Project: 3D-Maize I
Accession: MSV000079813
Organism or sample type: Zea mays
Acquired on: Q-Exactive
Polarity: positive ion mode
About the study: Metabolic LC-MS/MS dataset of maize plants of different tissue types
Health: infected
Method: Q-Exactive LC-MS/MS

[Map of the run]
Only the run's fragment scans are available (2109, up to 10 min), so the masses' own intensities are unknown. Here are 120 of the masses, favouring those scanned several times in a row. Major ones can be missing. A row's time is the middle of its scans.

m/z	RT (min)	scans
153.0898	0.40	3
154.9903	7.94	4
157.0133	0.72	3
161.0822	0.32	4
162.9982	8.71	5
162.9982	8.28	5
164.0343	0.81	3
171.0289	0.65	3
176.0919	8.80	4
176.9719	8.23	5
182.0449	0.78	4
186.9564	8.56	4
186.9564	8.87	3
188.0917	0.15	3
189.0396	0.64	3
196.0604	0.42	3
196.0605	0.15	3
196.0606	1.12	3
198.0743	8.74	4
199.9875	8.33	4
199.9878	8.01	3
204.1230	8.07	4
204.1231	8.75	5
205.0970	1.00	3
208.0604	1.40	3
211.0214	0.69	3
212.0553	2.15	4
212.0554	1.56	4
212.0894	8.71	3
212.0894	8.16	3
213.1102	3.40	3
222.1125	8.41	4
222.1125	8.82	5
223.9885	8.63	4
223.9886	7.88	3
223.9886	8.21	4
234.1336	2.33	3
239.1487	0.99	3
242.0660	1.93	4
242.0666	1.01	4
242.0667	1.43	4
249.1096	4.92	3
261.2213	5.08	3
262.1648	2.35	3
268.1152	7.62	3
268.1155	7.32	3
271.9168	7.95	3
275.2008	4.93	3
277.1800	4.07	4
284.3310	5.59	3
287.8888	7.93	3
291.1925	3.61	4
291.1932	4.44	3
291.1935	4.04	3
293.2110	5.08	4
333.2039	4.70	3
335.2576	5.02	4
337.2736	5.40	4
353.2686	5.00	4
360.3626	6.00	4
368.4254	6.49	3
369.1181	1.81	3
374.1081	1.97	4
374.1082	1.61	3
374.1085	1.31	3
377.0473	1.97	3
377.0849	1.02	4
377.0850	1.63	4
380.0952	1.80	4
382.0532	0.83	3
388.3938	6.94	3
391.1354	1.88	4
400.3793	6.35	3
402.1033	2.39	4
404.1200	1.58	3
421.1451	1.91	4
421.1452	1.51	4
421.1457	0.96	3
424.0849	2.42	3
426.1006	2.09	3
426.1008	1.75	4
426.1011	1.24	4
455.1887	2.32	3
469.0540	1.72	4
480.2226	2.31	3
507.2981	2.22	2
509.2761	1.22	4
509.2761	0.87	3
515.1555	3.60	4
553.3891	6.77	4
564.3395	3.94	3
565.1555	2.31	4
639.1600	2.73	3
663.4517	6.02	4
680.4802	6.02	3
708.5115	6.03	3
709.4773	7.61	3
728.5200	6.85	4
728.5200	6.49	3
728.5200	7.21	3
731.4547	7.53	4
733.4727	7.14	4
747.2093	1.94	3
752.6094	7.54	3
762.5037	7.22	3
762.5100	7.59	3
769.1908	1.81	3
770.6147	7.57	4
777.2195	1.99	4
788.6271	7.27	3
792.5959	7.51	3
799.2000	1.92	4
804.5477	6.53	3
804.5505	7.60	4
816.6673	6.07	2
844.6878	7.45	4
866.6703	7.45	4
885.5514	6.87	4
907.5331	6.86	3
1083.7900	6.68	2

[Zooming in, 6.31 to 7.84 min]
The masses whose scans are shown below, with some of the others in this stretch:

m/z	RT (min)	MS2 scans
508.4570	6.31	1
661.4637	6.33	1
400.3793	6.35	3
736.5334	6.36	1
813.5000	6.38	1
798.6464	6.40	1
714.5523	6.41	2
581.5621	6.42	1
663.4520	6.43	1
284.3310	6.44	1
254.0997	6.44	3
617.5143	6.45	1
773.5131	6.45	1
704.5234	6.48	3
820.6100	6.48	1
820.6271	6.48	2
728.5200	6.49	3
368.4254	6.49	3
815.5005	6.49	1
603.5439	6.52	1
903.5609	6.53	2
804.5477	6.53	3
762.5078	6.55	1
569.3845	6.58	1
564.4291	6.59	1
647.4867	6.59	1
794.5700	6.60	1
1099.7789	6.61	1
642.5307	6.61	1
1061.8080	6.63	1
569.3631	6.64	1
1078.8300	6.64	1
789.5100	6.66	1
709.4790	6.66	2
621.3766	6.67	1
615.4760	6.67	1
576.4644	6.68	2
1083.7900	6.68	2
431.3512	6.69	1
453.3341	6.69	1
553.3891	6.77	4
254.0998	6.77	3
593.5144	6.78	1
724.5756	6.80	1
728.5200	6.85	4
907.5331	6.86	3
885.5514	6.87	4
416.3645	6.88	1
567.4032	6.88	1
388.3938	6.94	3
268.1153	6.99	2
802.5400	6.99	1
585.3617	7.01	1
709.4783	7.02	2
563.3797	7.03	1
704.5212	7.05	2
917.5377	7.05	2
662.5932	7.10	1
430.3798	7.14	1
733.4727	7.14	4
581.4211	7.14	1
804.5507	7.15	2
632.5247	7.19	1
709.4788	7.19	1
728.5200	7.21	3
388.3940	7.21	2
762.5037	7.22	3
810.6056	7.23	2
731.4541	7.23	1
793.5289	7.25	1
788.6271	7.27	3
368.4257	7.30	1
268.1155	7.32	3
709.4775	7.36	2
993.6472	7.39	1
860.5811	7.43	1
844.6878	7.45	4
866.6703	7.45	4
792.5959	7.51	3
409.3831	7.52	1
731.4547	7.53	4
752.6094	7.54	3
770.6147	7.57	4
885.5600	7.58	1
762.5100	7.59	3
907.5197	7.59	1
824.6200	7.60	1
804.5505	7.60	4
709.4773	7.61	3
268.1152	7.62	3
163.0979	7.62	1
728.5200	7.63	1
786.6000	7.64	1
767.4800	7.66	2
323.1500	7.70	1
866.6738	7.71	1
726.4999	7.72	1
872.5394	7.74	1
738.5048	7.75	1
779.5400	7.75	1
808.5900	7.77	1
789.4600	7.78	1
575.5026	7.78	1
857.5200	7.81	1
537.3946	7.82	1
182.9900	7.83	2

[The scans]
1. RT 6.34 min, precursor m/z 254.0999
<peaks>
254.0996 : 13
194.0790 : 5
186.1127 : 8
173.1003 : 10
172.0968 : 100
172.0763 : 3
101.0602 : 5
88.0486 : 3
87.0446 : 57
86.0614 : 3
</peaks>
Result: [M+Na]+ of C10H17NO5; best candidate, uncertain: 2-[acetyl(2-acetyloxyethyl)amino]ethyl acetate, CC(=O)OCCN(CCOC(C)=O)C(C)=O. Confidence 0.65. Likely class: Carboxylic acids and derivatives.
Chance of each structure for C10H17NO5 [M+Na]+:
- 2-[acetyl(2-acetyloxyethyl)amino]ethyl acetate, CC(=O)OCCN(CCOC(C)=O)C(C)=O, p=65%
- other, p=35%
Peak formulas, by exact mass:
- 87.0446: C4H7O2+
- 101.0602: C5H9O2+
- 172.0968: C8H14NO3+ loss of C2H3NaO2
- 186.1127: C9H16NO3+ loss of CHNaO2
- 194.0790: C8H13NNaO3+ loss of C2H4O2
- 254.0996: precursor

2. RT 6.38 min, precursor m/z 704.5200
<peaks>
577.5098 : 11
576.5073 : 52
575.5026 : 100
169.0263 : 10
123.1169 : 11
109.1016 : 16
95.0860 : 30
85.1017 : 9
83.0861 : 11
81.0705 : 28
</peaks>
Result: Tentatively CCCCC=CCC=CCCCCCCCC(=O)OC(COC(=O)CCCCCCCCCCCCCCCC)COP(=O)(O)OC or a related isomer (C38H71O8P, [M+NH4]+). Confidence 0.52. Likely class: Glycerophospholipids.
Peak formulas, by exact mass:
- 81.0705: C6H9+
- 83.0861: C6H11+
- 85.1017: C6H13+
- 95.0860: C7H11+
- 109.1016: C8H13+
- 123.1169: C9H15+
- 169.0263: C4H10O5P+
- 575.5026: C37H67O4+

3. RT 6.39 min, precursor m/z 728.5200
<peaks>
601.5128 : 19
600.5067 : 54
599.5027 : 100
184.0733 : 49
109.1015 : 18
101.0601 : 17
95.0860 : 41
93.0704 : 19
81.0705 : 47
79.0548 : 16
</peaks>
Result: Best ion formula, uncertain: C40H75NO8P+. Confidence 0.79.
Chance of each structure for C40H71O8P [M+NH4]+:
- CCCCCC=CCC=CCCCCCCCC(=O)OCC(COP(=O)(O)OC)OC(=O)CCCCCCCC=CCC=CCCCCC, p=13%
- other, p=87%
Peak formulas, by exact mass:
- 79.0548: C6H7+
- 81.0705: C6H9+
- 93.0704: C7H9+
- 95.0860: C7H11+
- 101.0601: C5H9O2+
- 109.1015: C8H13+
- 184.0733: C5H15NO4P+
- 599.5027: C39H67O4+

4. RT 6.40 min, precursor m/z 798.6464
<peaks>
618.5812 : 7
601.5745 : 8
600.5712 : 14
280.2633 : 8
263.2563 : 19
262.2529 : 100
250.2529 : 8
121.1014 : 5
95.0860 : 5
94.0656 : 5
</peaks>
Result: A weak lead: HexCer 40:2;O3, C46H87NO9, [M+H]+. Confidence 0.51.
Peak formulas, by exact mass:
- 94.0656: C6H8N+
- 95.0860: C7H11+
- 121.1014: C9H13+
- 250.2529: C17H32N+
- 262.2529: C18H32N+
- 280.2633: C18H34NO+
- 600.5712: C40H74NO2+
- 601.5745: C44H73+
- 618.5812: C40H76NO3+

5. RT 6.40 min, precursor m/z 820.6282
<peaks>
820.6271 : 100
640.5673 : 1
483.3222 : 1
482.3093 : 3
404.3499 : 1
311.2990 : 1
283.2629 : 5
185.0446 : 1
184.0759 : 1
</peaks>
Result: Elutes with scan 4, and the two masses fit one molecule, C46H87NO9, as [M+H]+ there and [M+Na]+ here. Likely the lipid HexCer 40:2;O3 (C46H87NO9, [M+Na]+). Another ion of the same compound would help confirm this. Confidence 0.90.
Peak formulas, by exact mass:
- 184.0759: C12H10NO+
- 185.0446: C8H9O5+
- 283.2629: C18H35O2+
- 404.3499: C24H47NNaO2+
- 482.3093: C24H45NNaO7+
- 483.3222: C26H45NO7+•
- 640.5673: C40H75NNaO3+
- 820.6271: precursor

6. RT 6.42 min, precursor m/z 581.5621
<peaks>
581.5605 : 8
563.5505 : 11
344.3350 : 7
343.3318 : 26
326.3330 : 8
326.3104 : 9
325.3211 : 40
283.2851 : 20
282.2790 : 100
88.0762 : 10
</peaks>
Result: Tentatively CCCCCCCCCCCCCCCC(=O)NCCN(CCO)C(=O)CCCCCCCCCCCCCCC or a related isomer (C36H72N2O3, [M+H]+). Confidence 0.58. Likely class: Fatty Acyls.
Peak formulas, by exact mass:
- 88.0762: C4H10NO+
- 282.2790: C18H36NO+
- 325.3211: C20H41N2O+
- 343.3318: C20H43N2O2+
- 563.5505: C36H71N2O2+ loss of H2O
- 581.5605: precursor

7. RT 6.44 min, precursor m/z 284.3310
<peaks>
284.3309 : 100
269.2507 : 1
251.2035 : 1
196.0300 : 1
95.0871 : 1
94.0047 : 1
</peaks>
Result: Best ion formula, uncertain: C19H42N+.

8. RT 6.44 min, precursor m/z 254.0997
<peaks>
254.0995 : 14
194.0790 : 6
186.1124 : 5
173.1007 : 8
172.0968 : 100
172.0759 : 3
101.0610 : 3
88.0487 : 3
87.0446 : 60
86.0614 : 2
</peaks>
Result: [M+Na]+ of C10H17NO5; best candidate, uncertain: 2-[acetyl(2-acetyloxyethyl)amino]ethyl acetate, CC(=O)OCCN(CCOC(C)=O)C(C)=O. Confidence 0.65. Likely class: Carboxylic acids and derivatives.
Chance of each structure for C10H17NO5 [M+Na]+:
- 2-[acetyl(2-acetyloxyethyl)amino]ethyl acetate, CC(=O)OCCN(CCOC(C)=O)C(C)=O, p=65%
- other, p=35%
Peak formulas, by exact mass:
- 87.0446: C4H7O2+
- 172.0968: C8H14NO3+ loss of C2H3NaO2
- 186.1124: C9H16NO3+ loss of CHNaO2
- 194.0790: C8H13NNaO3+ loss of C2H4O2
- 254.0995: precursor

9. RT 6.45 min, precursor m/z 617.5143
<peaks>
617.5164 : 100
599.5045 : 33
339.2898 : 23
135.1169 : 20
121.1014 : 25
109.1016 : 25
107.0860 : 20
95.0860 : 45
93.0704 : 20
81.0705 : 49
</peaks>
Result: Best ion formula, uncertain: C39H69O5+. Confidence 0.70.
Peak formulas, by exact mass:
- 81.0705: C6H9+
- 93.0704: C7H9+
- 95.0860: C7H11+
- 107.0860: C8H11+
- 109.1016: C8H13+
- 121.1014: C9H13+
- 135.1169: C10H15+
- 339.2898: C21H39O3+
- 599.5045: C39H67O4+ loss of H2O
- 617.5164: precursor

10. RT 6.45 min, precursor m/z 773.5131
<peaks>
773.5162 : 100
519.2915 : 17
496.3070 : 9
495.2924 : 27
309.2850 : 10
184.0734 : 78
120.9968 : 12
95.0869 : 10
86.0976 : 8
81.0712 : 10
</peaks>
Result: Formula: undetermined. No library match.

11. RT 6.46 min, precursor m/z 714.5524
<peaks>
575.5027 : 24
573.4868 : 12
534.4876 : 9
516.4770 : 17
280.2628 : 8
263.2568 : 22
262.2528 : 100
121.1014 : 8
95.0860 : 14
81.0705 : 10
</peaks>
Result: A weak lead: HexCer 34:2;O3, C40H75NO9, [M+H]+. Confidence 0.58.
Peak formulas, by exact mass:
- 81.0705: C6H9+
- 95.0860: C7H11+
- 121.1014: C9H13+
- 262.2528: C18H32N+
- 516.4770: C34H62NO2+
- 534.4876: C34H64NO3+
- 573.4868: C37H65O4+
- 575.5027: C37H67O4+

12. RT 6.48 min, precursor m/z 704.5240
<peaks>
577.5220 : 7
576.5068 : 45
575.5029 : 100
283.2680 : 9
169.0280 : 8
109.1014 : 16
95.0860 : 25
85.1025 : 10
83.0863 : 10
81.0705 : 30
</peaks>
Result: Likely formula C38H71O8P ([M+NH4]+, ion C38H75NO8P+). Confidence 0.95. Likely class: Glycerophospholipids.
Peak formulas, by exact mass:
- 81.0705: C6H9+
- 83.0863: C6H11+
- 95.0860: C7H11+
- 109.1014: C8H13+
- 575.5029: C37H67O4+
- 577.5220: C37H69O4+

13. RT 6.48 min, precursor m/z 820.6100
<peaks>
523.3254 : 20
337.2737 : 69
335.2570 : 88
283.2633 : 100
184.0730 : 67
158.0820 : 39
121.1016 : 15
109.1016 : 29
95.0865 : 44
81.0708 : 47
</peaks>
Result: Low-mass fragments fit 158.0820 C7H12NO3+, 121.1016 C9H13+, 109.1016 C8H13+. Formula: undetermined. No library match.

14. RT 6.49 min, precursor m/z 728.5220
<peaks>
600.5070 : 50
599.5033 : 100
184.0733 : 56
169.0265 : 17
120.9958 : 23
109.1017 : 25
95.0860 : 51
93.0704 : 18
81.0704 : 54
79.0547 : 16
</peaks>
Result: Best ion formula, uncertain: C40H75NO8P+. Confidence 0.85.
Peak formulas, by exact mass:
- 79.0547: C6H7+
- 81.0704: C6H9+
- 93.0704: C7H9+
- 95.0860: C7H11+
- 109.1017: C8H13+
- 169.0265: C4H10O5P+
- 184.0733: C5H15NO4P+
- 599.5033: C39H67O4+

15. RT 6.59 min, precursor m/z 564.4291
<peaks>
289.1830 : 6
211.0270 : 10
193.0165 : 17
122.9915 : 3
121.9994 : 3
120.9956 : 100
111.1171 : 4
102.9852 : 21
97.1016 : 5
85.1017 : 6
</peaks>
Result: Likely formula C30H58O6S ([M+NH4]+, ion C30H62NO6S+). Confidence 0.82.
Chance of each structure for C30H58O6S [M+NH4]+:
- Propanoic acid, 3,3'-sulfonylbis-, didodecyl ester, CCCCCCCCCCCCOC(=O)CCS(=O)(=O)CCC(=O)OCCCCCCCCCCCC, p=46%
- other, p=54%
Peak formulas, by exact mass:
- 85.1017: C6H13+
- 97.1016: C7H13+
- 102.9852: C3H3O2S+
- 120.9956: C3H5O3S+
- 193.0165: C6H9O5S+

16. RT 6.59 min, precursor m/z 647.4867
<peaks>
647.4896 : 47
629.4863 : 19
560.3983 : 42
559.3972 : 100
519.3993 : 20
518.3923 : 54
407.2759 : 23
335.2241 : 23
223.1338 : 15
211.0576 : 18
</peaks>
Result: Best ion formula, uncertain: C37H68NaO7+.

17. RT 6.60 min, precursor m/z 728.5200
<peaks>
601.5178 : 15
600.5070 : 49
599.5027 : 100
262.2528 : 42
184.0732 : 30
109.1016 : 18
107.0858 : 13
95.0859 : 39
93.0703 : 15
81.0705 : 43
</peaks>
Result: Best ion formula, uncertain: C40H75NO8P+. Confidence 0.85.
Peak formulas, by exact mass:
- 81.0705: C6H9+
- 93.0703: C7H9+
- 95.0859: C7H11+
- 107.0858: C8H11+
- 109.1016: C8H13+
- 184.0732: C5H15NO4P+
- 262.2528: C18H32N+
- 599.5027: C39H67O4+

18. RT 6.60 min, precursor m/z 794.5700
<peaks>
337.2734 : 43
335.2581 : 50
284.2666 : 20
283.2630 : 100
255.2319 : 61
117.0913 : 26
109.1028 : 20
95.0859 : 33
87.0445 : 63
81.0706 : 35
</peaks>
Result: Low-mass fragments fit 117.0913 C6H13O2+, 95.0859 C7H11+, 87.0445 C4H7O2+, 81.0706 C6H9+. Formula: undetermined. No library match.

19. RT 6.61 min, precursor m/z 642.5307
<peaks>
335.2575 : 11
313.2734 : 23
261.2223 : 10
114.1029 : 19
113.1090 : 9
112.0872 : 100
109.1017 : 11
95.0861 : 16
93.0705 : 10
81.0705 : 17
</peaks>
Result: Best ion formula, uncertain: C37H72NO7+. A better scan would help confirm this.

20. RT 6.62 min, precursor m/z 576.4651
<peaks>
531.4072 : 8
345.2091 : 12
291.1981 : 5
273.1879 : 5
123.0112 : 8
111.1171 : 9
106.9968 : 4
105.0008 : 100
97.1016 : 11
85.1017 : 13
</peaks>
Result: Likely formula C32H62O5S ([M+NH4]+, ion C32H66NO5S+). Confidence 0.81.
Chance of each structure for C32H62O5S [M+NH4]+:
- CCCCCCCCCCCCCCOC(=O)CCS(=O)CCC(=O)OCCCCCCCCCCCC (in silico), p=19%
- other, p=81%
Peak formulas, by exact mass:
- 85.1017: C6H13+
- 97.1016: C7H13+
- 105.0008: C3H5O2S+
- 106.9968: C2H3O5+
- 111.1171: C8H15+
- 123.0112: C3H7O3S+
- 273.1879: C15H29O2S+
- 531.4072: C30H59O5S+ loss of C2H7N

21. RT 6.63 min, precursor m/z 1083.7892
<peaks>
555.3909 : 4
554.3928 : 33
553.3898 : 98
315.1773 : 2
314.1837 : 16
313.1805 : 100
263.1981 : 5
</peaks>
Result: Best ion formula, uncertain: C60H116NaO10S2+. Another ion of the same compound would help confirm this. Much of the strong signal is not assigned to this ion.

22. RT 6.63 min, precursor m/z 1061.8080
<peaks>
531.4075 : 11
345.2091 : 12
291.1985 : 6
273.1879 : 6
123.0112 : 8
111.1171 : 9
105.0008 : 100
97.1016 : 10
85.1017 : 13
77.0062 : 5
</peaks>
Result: Best ion formula, uncertain: C60H117O10S2+. Confidence 0.58.
Peak formulas, by exact mass:
- 77.0062: C2H5OS+
- 85.1017: C6H13+
- 97.1016: C7H13+
- 105.0008: C3H5O2S+
- 111.1171: C8H15+
- 123.0112: C3H7O3S+
- 273.1879: C15H29O2S+
- 291.1985: C15H31O3S+
- 345.2091: C18H33O4S+

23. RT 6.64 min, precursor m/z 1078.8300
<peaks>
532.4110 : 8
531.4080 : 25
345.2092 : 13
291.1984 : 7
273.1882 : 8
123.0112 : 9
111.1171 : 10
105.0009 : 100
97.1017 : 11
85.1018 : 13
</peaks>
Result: Likely CCCCCCCCCCCCOC(=O)CCSCCC(=O)OCCCCCCC(O)CCCCC or a close isomer (C30H58O5S, [2M+NH4]+). Another ion of the same compound would help confirm this. Confidence 0.78.
Peak formulas, by exact mass:
- 85.1018: C6H13+
- 97.1017: C7H13+
- 105.0009: C3H5O2S+
- 111.1171: C8H15+
- 123.0112: C3H7O3S+
- 273.1882: C15H29O2S+
- 345.2092: C18H33O4S+

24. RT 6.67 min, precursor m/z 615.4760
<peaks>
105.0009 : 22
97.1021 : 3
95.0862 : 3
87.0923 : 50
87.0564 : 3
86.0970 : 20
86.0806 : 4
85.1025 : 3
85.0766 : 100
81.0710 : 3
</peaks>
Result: Low-mass fragments fit 87.0923 C4H11N2+, 86.0970 C5H12N+, 85.0766 C4H9N2+. Often a marker: 86.0970 (leucine or isoleucine immonium); isomers are possible. Formula: undetermined. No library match.

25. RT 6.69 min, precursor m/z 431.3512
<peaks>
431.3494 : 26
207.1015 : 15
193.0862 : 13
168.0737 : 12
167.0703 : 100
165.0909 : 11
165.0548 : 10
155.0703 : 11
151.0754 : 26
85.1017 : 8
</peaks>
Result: Composition C28H47O3+; not identified further. Confidence 0.99.
Peak formulas, by exact mass:
- 85.1017: C6H13+
- 151.0754: C9H11O2+
- 155.0703: C8H11O3+
- 165.0548: C9H9O3+
- 165.0909: C10H13O2+
- 167.0703: C9H11O3+
- 193.0862: C11H13O3+
- 207.1015: C12H15O3+
- 431.3494: precursor

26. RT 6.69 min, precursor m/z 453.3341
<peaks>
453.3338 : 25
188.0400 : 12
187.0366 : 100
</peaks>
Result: Best ion formula, uncertain: C28H46NaO3+. Confidence 0.58.
Chance of each structure for C28H46O3 [M+Na]+:
- Cc1c(O)cc2c(c1C=O)OC(C)(CCCC(C)CCCC(C)CCCC(C)C)CC2, p=11%
- Cc1cc(O)c(C=O)c2c1OC(C)(CCCC(C)CCCC(C)CCCC(C)C)CC2, p=10%
- CC(=O)c1c(O)ccc2c1OC(C)(CCCC(C)CCCC(C)CCCC(C)C)CC2, p=6%
- CC(=O)c1cc2c(cc1O)OC(C)(CCCC(C)CCCC(C)CCCC(C)C)CC2, p=4%
- other, p=69%
Peak formulas, by exact mass:
- 187.0366: C9H8NaO3+
- 453.3338: precursor

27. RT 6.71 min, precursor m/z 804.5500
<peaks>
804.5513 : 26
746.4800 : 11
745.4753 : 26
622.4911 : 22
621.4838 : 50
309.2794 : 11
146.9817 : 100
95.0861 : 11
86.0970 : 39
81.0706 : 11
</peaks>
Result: A weak lead: PC 36:4, C44H80NO8P, [M+Na]+. Confidence 0.59.
Peak formulas, by exact mass:
- 81.0706: C6H9+
- 86.0970: C5H12N+
- 95.0861: C7H11+
- 146.9817: C2H5NaO4P+
- 309.2794: C20H37O2+
- 804.5513: precursor

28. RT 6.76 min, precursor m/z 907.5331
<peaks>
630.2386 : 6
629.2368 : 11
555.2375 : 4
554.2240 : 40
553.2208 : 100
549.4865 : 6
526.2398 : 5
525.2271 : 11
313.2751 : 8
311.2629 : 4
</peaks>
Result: Best ion formula, uncertain: C55H72N4NaO6+. Confidence 0.51.
Chance of each structure for C55H72N4O6 [M+Na]+:
- Pheophytin-b, C=Cc1c(C)c2cc3nc(c4c5[nH]c(cc6nc(cc1[nH]2)C(C=O)=C6CC)c(C)c5C(=O)C4C(=O)OC)C(CCC(=O)OCC=C(C)CCCC(C)CCCC(C)CCCC(C)C)C3C, p=13%
- other, p=87%
Peak formulas, by exact mass:
- 313.2751: C19H37O3+
- 526.2398: C36H32NO3+
- 553.2208: C33H30N4NaO3+
- 555.2375: C33H32N4NaO3+
- 629.2368: C35H34N4NaO6+

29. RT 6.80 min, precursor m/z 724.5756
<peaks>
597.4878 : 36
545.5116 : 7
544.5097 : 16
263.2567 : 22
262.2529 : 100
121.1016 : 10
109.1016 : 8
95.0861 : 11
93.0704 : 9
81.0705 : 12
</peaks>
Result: Best ion formula, uncertain: C42H78NO8+. Another ion of the same compound would help confirm this. Confidence 0.66.
Peak formulas, by exact mass:
- 81.0705: C6H9+
- 93.0704: C7H9+
- 95.0861: C7H11+
- 109.1016: C8H13+
- 121.1016: C9H13+
- 262.2529: C18H32N+
- 544.5097: C36H66NO2+
- 597.4878: C39H65O4+

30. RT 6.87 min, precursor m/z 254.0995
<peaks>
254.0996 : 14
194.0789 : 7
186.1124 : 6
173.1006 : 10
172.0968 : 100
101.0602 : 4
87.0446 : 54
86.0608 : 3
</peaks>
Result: [M+Na]+ of C10H17NO5; best candidate, uncertain: 2-[acetyl(2-acetyloxyethyl)amino]ethyl acetate, CC(=O)OCCN(CCOC(C)=O)C(C)=O. Confidence 0.65. Likely class: Carboxylic acids and derivatives.
Chance of each structure for C10H17NO5 [M+Na]+:
- 2-[acetyl(2-acetyloxyethyl)amino]ethyl acetate, CC(=O)OCCN(CCOC(C)=O)C(C)=O, p=65%
- other, p=35%
Peak formulas, by exact mass:
- 87.0446: C4H7O2+
- 101.0602: C5H9O2+
- 172.0968: C8H14NO3+ loss of C2H3NaO2
- 186.1124: C9H16NO3+ loss of CHNaO2
- 194.0789: C8H13NNaO3+ loss of C2H4O2
- 254.0996: precursor

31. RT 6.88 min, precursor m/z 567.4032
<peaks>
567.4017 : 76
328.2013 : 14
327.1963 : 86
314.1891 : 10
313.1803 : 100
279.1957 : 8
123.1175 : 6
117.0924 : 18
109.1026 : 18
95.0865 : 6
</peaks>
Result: Low-mass fragments fit 123.1175 C9H15+. Candidate ion formulas, none certain: C36H55O5+ 0.26. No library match.

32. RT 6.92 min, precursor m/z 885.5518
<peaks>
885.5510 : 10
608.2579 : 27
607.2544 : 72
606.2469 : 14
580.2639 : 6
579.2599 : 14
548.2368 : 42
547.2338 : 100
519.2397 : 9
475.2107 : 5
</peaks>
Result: Likely formula C55H72N4O6 ([M+H]+, ion C55H73N4O6+). Confidence 0.89. Likely class: Tetrapyrroles and derivatives.
Peak formulas, by exact mass:
- 519.2397: C32H31N4O3+
- 547.2338: C33H31N4O4+
- 579.2599: C34H35N4O5+
- 606.2469: C35H34N4O6+•
- 607.2544: C35H35N4O6+
- 885.5510: precursor

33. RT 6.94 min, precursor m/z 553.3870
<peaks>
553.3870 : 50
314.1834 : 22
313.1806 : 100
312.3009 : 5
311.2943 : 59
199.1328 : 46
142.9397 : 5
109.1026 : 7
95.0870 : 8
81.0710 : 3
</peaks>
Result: Best ion formula, uncertain: C30H58NaO5S+. A better scan would help confirm this. Confidence 0.65.
Chance of each structure for C30H58O5S [M+Na]+:
- Didodecyl 3,3'-sulphinylbispropionate, CCCCCCCCCCCCOC(=O)CC[S+]([O-])CCC(=O)OCCCCCCCCCCCC, p=20%
- other, p=80%
Peak formulas, by exact mass:
- 199.1328: C11H19O3+
- 311.2943: C20H39O2+
- 313.1806: C15H30NaO3S+
- 553.3870: precursor

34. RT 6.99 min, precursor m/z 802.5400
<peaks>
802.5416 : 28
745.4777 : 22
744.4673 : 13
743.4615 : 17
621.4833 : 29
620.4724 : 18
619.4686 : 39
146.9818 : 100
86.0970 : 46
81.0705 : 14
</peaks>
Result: Likely the lipid PC 36:5 (C44H78NO8P, [M+Na]+). Another ion of the same compound would help confirm this. Confidence 0.74.
Peak formulas, by exact mass:
- 81.0705: C6H9+
- 86.0970: C5H12N+
- 146.9818: C2H5NaO4P+
- 743.4615: C41H69NaO8P+ loss of C3H9N
- 745.4777: C41H71NaO8P+ loss of C3H7N
- 802.5416: precursor

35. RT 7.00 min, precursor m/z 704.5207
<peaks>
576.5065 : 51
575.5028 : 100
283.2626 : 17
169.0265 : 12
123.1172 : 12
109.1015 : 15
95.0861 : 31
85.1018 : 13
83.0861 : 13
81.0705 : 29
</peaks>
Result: Likely formula C38H71O8P ([M+NH4]+, ion C38H75NO8P+). Confidence 0.95. Likely class: Glycerophospholipids.
Peak formulas, by exact mass:
- 81.0705: C6H9+
- 83.0861: C6H11+
- 85.1018: C6H13+
- 95.0861: C7H11+
- 109.1015: C8H13+
- 123.1172: C9H15+
- 169.0265: C4H10O5P+
- 283.2626: C18H35O2+
- 575.5028: C37H67O4+

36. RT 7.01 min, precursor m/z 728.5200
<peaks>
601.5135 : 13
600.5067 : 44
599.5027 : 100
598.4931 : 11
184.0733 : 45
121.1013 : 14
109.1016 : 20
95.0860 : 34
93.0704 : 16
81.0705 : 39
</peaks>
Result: Best ion formula, uncertain: C40H75NO8P+. Confidence 0.79.
Chance of each structure for C40H71O8P [M+NH4]+:
- CCCCCC=CCC=CCCCCCCCC(=O)OCC(COP(=O)(O)OC)OC(=O)CCCCCCCC=CCC=CCCCCC, p=13%
- other, p=87%
Peak formulas, by exact mass:
- 81.0705: C6H9+
- 93.0704: C7H9+
- 95.0860: C7H11+
- 109.1016: C8H13+
- 121.1013: C9H13+
- 184.0733: C5H15NO4P+
- 599.5027: C39H67O4+

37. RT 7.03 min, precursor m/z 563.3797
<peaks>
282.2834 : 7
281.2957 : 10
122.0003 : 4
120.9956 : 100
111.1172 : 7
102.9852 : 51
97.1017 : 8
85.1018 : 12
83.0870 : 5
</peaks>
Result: Low-mass fragments fit 111.1172 C8H15+, 97.1017 C7H13+, 85.1018 C6H13+. Formula: undetermined. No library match.

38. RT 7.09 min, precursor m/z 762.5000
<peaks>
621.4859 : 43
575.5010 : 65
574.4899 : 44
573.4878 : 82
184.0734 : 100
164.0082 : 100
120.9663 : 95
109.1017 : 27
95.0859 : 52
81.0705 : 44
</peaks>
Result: Low-mass fragments fit 109.1017 C8H13+, 95.0859 C7H11+, 81.0705 C6H9+. Formula: undetermined. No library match.

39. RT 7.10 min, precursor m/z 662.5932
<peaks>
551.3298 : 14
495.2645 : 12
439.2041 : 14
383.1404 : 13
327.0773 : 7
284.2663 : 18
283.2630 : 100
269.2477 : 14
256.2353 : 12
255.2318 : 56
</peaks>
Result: Candidate ion formulas, none certain: C38H80NO7+ 0.46. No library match.

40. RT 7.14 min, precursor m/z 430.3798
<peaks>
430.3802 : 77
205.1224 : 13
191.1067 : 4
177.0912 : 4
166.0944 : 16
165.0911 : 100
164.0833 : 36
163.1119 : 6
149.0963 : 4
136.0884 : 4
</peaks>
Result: Low-mass fragments fit 163.1119 C11H15O+. Formula: undetermined. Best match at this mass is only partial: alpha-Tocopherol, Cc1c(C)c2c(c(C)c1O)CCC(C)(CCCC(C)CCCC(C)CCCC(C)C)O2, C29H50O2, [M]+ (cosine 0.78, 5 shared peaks).

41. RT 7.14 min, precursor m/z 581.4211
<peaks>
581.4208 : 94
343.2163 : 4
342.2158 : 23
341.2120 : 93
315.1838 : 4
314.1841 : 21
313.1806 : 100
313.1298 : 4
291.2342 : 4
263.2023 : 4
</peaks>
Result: Best ion formula, uncertain: C37H57O5+. A better scan would help confirm this. Confidence 0.78.
Peak formulas, by exact mass:
- 263.2023: C17H27O2+
- 313.1806: C20H25O3+
- 341.2120: C22H29O3+
- 581.4208: precursor

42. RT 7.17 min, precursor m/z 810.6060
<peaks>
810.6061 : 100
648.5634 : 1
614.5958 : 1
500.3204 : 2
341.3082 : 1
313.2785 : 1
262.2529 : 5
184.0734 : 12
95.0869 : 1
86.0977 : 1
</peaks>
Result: Likely formula C46H84NO8P ([M+H]+, ion C46H85NO8P+). Confidence 0.88. Likely class: Glycerophospholipids.
Peak formulas, by exact mass:
- 184.0734: C5H15NO4P+
- 262.2529: C18H32N+
- 810.6061: precursor

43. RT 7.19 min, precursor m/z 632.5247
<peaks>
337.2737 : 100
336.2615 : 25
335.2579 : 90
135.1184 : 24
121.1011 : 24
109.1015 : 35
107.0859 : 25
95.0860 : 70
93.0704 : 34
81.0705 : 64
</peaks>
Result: Best ion formula, uncertain: C39H70NO5+.
Peak formulas, by exact mass:
- 81.0705: C6H9+
- 93.0704: C7H9+
- 95.0860: C7H11+
- 107.0859: C8H11+
- 109.1015: C8H13+
- 121.1011: C9H13+
- 335.2579: C21H35O3+
- 337.2737: C21H37O3+

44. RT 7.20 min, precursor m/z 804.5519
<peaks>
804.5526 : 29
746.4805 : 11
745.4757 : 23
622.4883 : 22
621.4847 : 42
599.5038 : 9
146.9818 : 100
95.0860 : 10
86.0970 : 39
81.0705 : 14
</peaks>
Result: A weak lead: PC 36:4, C44H80NO8P, [M+Na]+. Confidence 0.60.
Peak formulas, by exact mass:
- 81.0705: C6H9+
- 86.0970: C5H12N+
- 95.0860: C7H11+
- 146.9818: C2H5NaO4P+
- 804.5526: precursor

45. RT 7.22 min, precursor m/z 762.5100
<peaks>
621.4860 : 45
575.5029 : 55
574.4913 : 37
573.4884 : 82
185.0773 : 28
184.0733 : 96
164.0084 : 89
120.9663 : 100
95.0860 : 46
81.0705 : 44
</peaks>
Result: Formula only (level 4): ion C43H73NO8P+; adduct uncertain.
Peak formulas, by exact mass:
- 81.0705: C6H9+
- 95.0860: C7H11+
- 184.0733: C5H15NO4P+
- 573.4884: C37H65O4+
- 575.5029: C37H67O4+

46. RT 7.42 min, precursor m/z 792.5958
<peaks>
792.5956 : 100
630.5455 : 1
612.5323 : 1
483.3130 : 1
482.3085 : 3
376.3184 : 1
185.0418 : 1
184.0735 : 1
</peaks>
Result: Likely formula C44H83NO9 ([M+Na]+, ion C44H83NNaO9+). Confidence 0.94. Likely class: Sphingolipids.
Peak formulas, by exact mass:
- 185.0418: C6H10NaO5+
- 376.3184: C22H43NNaO2+
- 482.3085: C24H45NNaO7+
- 612.5323: C38H71NNaO3+
- 630.5455: C38H73NNaO4+
- 792.5956: precursor

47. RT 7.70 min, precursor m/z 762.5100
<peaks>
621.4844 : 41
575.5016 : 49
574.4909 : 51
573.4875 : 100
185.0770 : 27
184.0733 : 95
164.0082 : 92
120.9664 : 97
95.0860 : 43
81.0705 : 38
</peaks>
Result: Formula only (level 4): ion C43H73NO8P+; adduct uncertain.
Peak formulas, by exact mass:
- 81.0705: C6H9+
- 95.0860: C7H11+
- 184.0733: C5H15NO4P+
- 573.4875: C37H65O4+

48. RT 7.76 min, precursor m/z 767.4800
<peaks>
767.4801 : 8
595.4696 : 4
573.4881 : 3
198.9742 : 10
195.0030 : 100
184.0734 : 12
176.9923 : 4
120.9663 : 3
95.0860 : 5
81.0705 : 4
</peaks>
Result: Likely formula C40H73O10P ([M+Na]+, ion C40H73NaO10P+). Confidence 0.96. Likely class: Glycerophospholipids.
Peak formulas, by exact mass:
- 95.0860: C7H11+
- 176.9923: C3H7NaO5P+
- 195.0030: C3H9NaO6P+
- 767.4801: precursor

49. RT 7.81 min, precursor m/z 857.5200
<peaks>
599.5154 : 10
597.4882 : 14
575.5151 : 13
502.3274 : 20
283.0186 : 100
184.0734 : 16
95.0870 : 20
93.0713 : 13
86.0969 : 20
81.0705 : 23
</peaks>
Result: Low-mass fragments fit 86.0969 C5H12N+, 81.0705 C6H9+. Formula: undetermined. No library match.

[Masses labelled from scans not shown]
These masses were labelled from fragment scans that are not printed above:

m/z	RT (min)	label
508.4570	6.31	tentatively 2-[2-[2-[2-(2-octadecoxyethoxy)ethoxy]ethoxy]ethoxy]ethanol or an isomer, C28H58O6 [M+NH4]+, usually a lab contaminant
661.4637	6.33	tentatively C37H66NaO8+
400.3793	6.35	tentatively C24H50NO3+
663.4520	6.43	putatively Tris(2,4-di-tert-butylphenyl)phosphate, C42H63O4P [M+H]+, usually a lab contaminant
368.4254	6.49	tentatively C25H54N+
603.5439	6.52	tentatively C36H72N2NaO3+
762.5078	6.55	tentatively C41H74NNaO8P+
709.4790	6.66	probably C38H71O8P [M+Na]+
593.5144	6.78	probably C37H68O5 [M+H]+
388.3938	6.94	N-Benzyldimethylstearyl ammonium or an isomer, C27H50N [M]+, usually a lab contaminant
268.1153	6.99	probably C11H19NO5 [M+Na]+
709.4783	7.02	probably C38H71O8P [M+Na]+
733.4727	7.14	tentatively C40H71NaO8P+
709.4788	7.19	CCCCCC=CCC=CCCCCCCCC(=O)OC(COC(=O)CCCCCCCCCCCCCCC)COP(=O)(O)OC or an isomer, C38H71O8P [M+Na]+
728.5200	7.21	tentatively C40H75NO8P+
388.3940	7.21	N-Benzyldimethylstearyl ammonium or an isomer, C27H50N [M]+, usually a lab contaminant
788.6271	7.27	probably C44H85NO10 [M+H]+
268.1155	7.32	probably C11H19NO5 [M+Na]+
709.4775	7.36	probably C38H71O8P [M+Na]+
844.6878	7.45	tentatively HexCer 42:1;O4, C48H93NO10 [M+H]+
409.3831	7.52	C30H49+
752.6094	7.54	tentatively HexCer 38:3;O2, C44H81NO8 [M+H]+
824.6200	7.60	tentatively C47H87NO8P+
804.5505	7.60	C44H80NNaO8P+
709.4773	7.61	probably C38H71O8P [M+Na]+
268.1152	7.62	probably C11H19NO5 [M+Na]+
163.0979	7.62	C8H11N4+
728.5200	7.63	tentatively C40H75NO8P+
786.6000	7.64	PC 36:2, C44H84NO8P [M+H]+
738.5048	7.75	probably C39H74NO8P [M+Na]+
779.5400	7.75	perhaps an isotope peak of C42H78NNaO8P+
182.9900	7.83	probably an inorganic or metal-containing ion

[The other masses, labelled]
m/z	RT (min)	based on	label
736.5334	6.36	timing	probably [M+Na]+ of the molecule that gives 714.5523 (tentatively HexCer 34:2;O3)
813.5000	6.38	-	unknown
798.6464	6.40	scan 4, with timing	probably [M+H]+ of the molecule that gives 820.6271 (likely HexCer 40:2;O3)
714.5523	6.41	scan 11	tentatively HexCer 34:2;O3, C40H75NO9 [M+H]+
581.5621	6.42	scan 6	tentatively CCCCCCCCCCCCCCCC(=O)NCCN(CCO)C(=O)CCCCCCCCCCCCCCC or an isomer, C36H72N2O3 [M+H]+, usually a lab contaminant
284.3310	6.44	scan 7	tentatively C19H42N+
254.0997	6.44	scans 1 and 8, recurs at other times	tentatively 2-[acetyl(2-acetyloxyethyl)amino]ethyl acetate, C10H17NO5 [M+Na]+, usually a lab contaminant (perhaps background, or a peak's tail)
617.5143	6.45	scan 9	tentatively C39H69O5+
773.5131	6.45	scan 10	unknown
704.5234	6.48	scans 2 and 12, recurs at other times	tentatively CCCCC=CCC=CCCCCCCCC(=O)OC(COC(=O)CCCCCCCCCCCCCCCC)COP(=O)(O)OC or an isomer, C38H71O8P [M+NH4]+ (perhaps background, or a peak's tail)
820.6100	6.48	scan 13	unknown
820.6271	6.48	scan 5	likely HexCer 40:2;O3, C46H87NO9 [M+Na]+
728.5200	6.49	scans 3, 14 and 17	tentatively C40H75NO8P+
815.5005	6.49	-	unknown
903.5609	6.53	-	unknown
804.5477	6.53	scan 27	tentatively PC 36:4, C44H80NO8P [M+Na]+
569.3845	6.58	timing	probably [M+Na]+ of the molecule that gives 564.4291 (C30H58O6S)
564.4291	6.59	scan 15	probably C30H58O6S [M+NH4]+
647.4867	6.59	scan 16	tentatively C37H68NaO7+
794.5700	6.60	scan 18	unknown
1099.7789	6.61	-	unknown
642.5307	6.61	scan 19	tentatively C37H72NO7+
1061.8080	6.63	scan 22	tentatively C60H117O10S2+
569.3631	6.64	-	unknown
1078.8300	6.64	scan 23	likely CCCCCCCCCCCCOC(=O)CCSCCC(=O)OCCCCCCC(O)CCCCC or an isomer, C30H58O5S [2M+NH4]+, usually a lab contaminant
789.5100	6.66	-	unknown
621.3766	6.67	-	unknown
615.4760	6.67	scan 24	unknown
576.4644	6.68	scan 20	probably C32H62O5S [M+NH4]+
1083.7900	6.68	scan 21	tentatively C60H116NaO10S2+ (the spectrum may be mixed)
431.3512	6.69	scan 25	C28H47O3+
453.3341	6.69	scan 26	tentatively C28H46NaO3+
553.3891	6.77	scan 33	tentatively C30H58NaO5S+
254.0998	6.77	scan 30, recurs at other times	tentatively 2-[acetyl(2-acetyloxyethyl)amino]ethyl acetate, C10H17NO5 [M+Na]+, usually a lab contaminant (perhaps background, or a peak's tail)
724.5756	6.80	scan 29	tentatively C42H78NO8+
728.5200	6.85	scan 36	tentatively C40H75NO8P+
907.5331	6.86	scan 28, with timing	probably [M+Na]+ of the molecule that gives 885.5514 (C55H72N4O6)
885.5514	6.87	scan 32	probably C55H72N4O6 [M+H]+
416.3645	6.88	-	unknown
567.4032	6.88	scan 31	unknown
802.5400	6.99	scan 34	likely PC 36:5, C44H78NO8P [M+Na]+
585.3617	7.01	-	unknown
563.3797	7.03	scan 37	unknown
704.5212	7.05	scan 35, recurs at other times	probably C38H71O8P [M+NH4]+ (perhaps background, or a peak's tail)
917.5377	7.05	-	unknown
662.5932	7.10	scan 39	unknown
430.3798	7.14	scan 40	unknown
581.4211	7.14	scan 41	tentatively C37H57O5+
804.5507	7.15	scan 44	tentatively PC 36:4, C44H80NO8P [M+Na]+
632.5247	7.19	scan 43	tentatively C39H70NO5+
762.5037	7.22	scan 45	C43H73NO8P+
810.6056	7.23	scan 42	probably C46H84NO8P [M+H]+
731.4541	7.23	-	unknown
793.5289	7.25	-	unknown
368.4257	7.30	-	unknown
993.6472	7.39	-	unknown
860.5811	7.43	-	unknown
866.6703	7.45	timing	probably [M+Na]+ of the molecule that gives 844.6878 (tentatively HexCer 42:1;O4)
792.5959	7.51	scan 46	probably C44H83NO9 [M+Na]+
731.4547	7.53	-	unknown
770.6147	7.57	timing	probably [M+H]+ of the molecule that gives 792.5959 (C44H83NO9)
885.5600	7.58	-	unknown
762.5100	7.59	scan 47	C43H73NO8P+
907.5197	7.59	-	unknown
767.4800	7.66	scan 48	probably C40H73O10P [M+Na]+
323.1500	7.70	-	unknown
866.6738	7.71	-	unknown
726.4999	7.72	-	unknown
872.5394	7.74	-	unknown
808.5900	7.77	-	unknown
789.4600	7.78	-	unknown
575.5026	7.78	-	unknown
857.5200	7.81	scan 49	unknown
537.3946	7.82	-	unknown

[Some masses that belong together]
- At 6.41 min, 2 masses probably come from one molecule, tentatively HexCer 34:2;O3 (C40H75NO9): 714.5523 [M+H]+ and 736.5334 [M+Na]+.
- At 6.48 min, 2 masses probably come from one molecule, likely HexCer 40:2;O3 (C46H87NO9): 820.6271 [M+Na]+ and 798.6464 [M+H]+.
- At 6.59 min, 2 masses probably come from one molecule, C30H58O6S: 564.4291 [M+NH4]+ and 569.3845 [M+Na]+.
- At 6.87 min, 2 masses probably come from one molecule, C55H72N4O6: 885.5514 [M+H]+ and 907.5331 [M+Na]+.
- At 7.45 min, 2 masses probably come from one molecule, tentatively HexCer 42:1;O4 (C48H93NO10): 844.6878 [M+H]+ and 866.6703 [M+Na]+.
- At 7.51 min, 2 masses probably come from one molecule, C44H83NO9: 792.5959 [M+Na]+ and 770.6147 [M+H]+.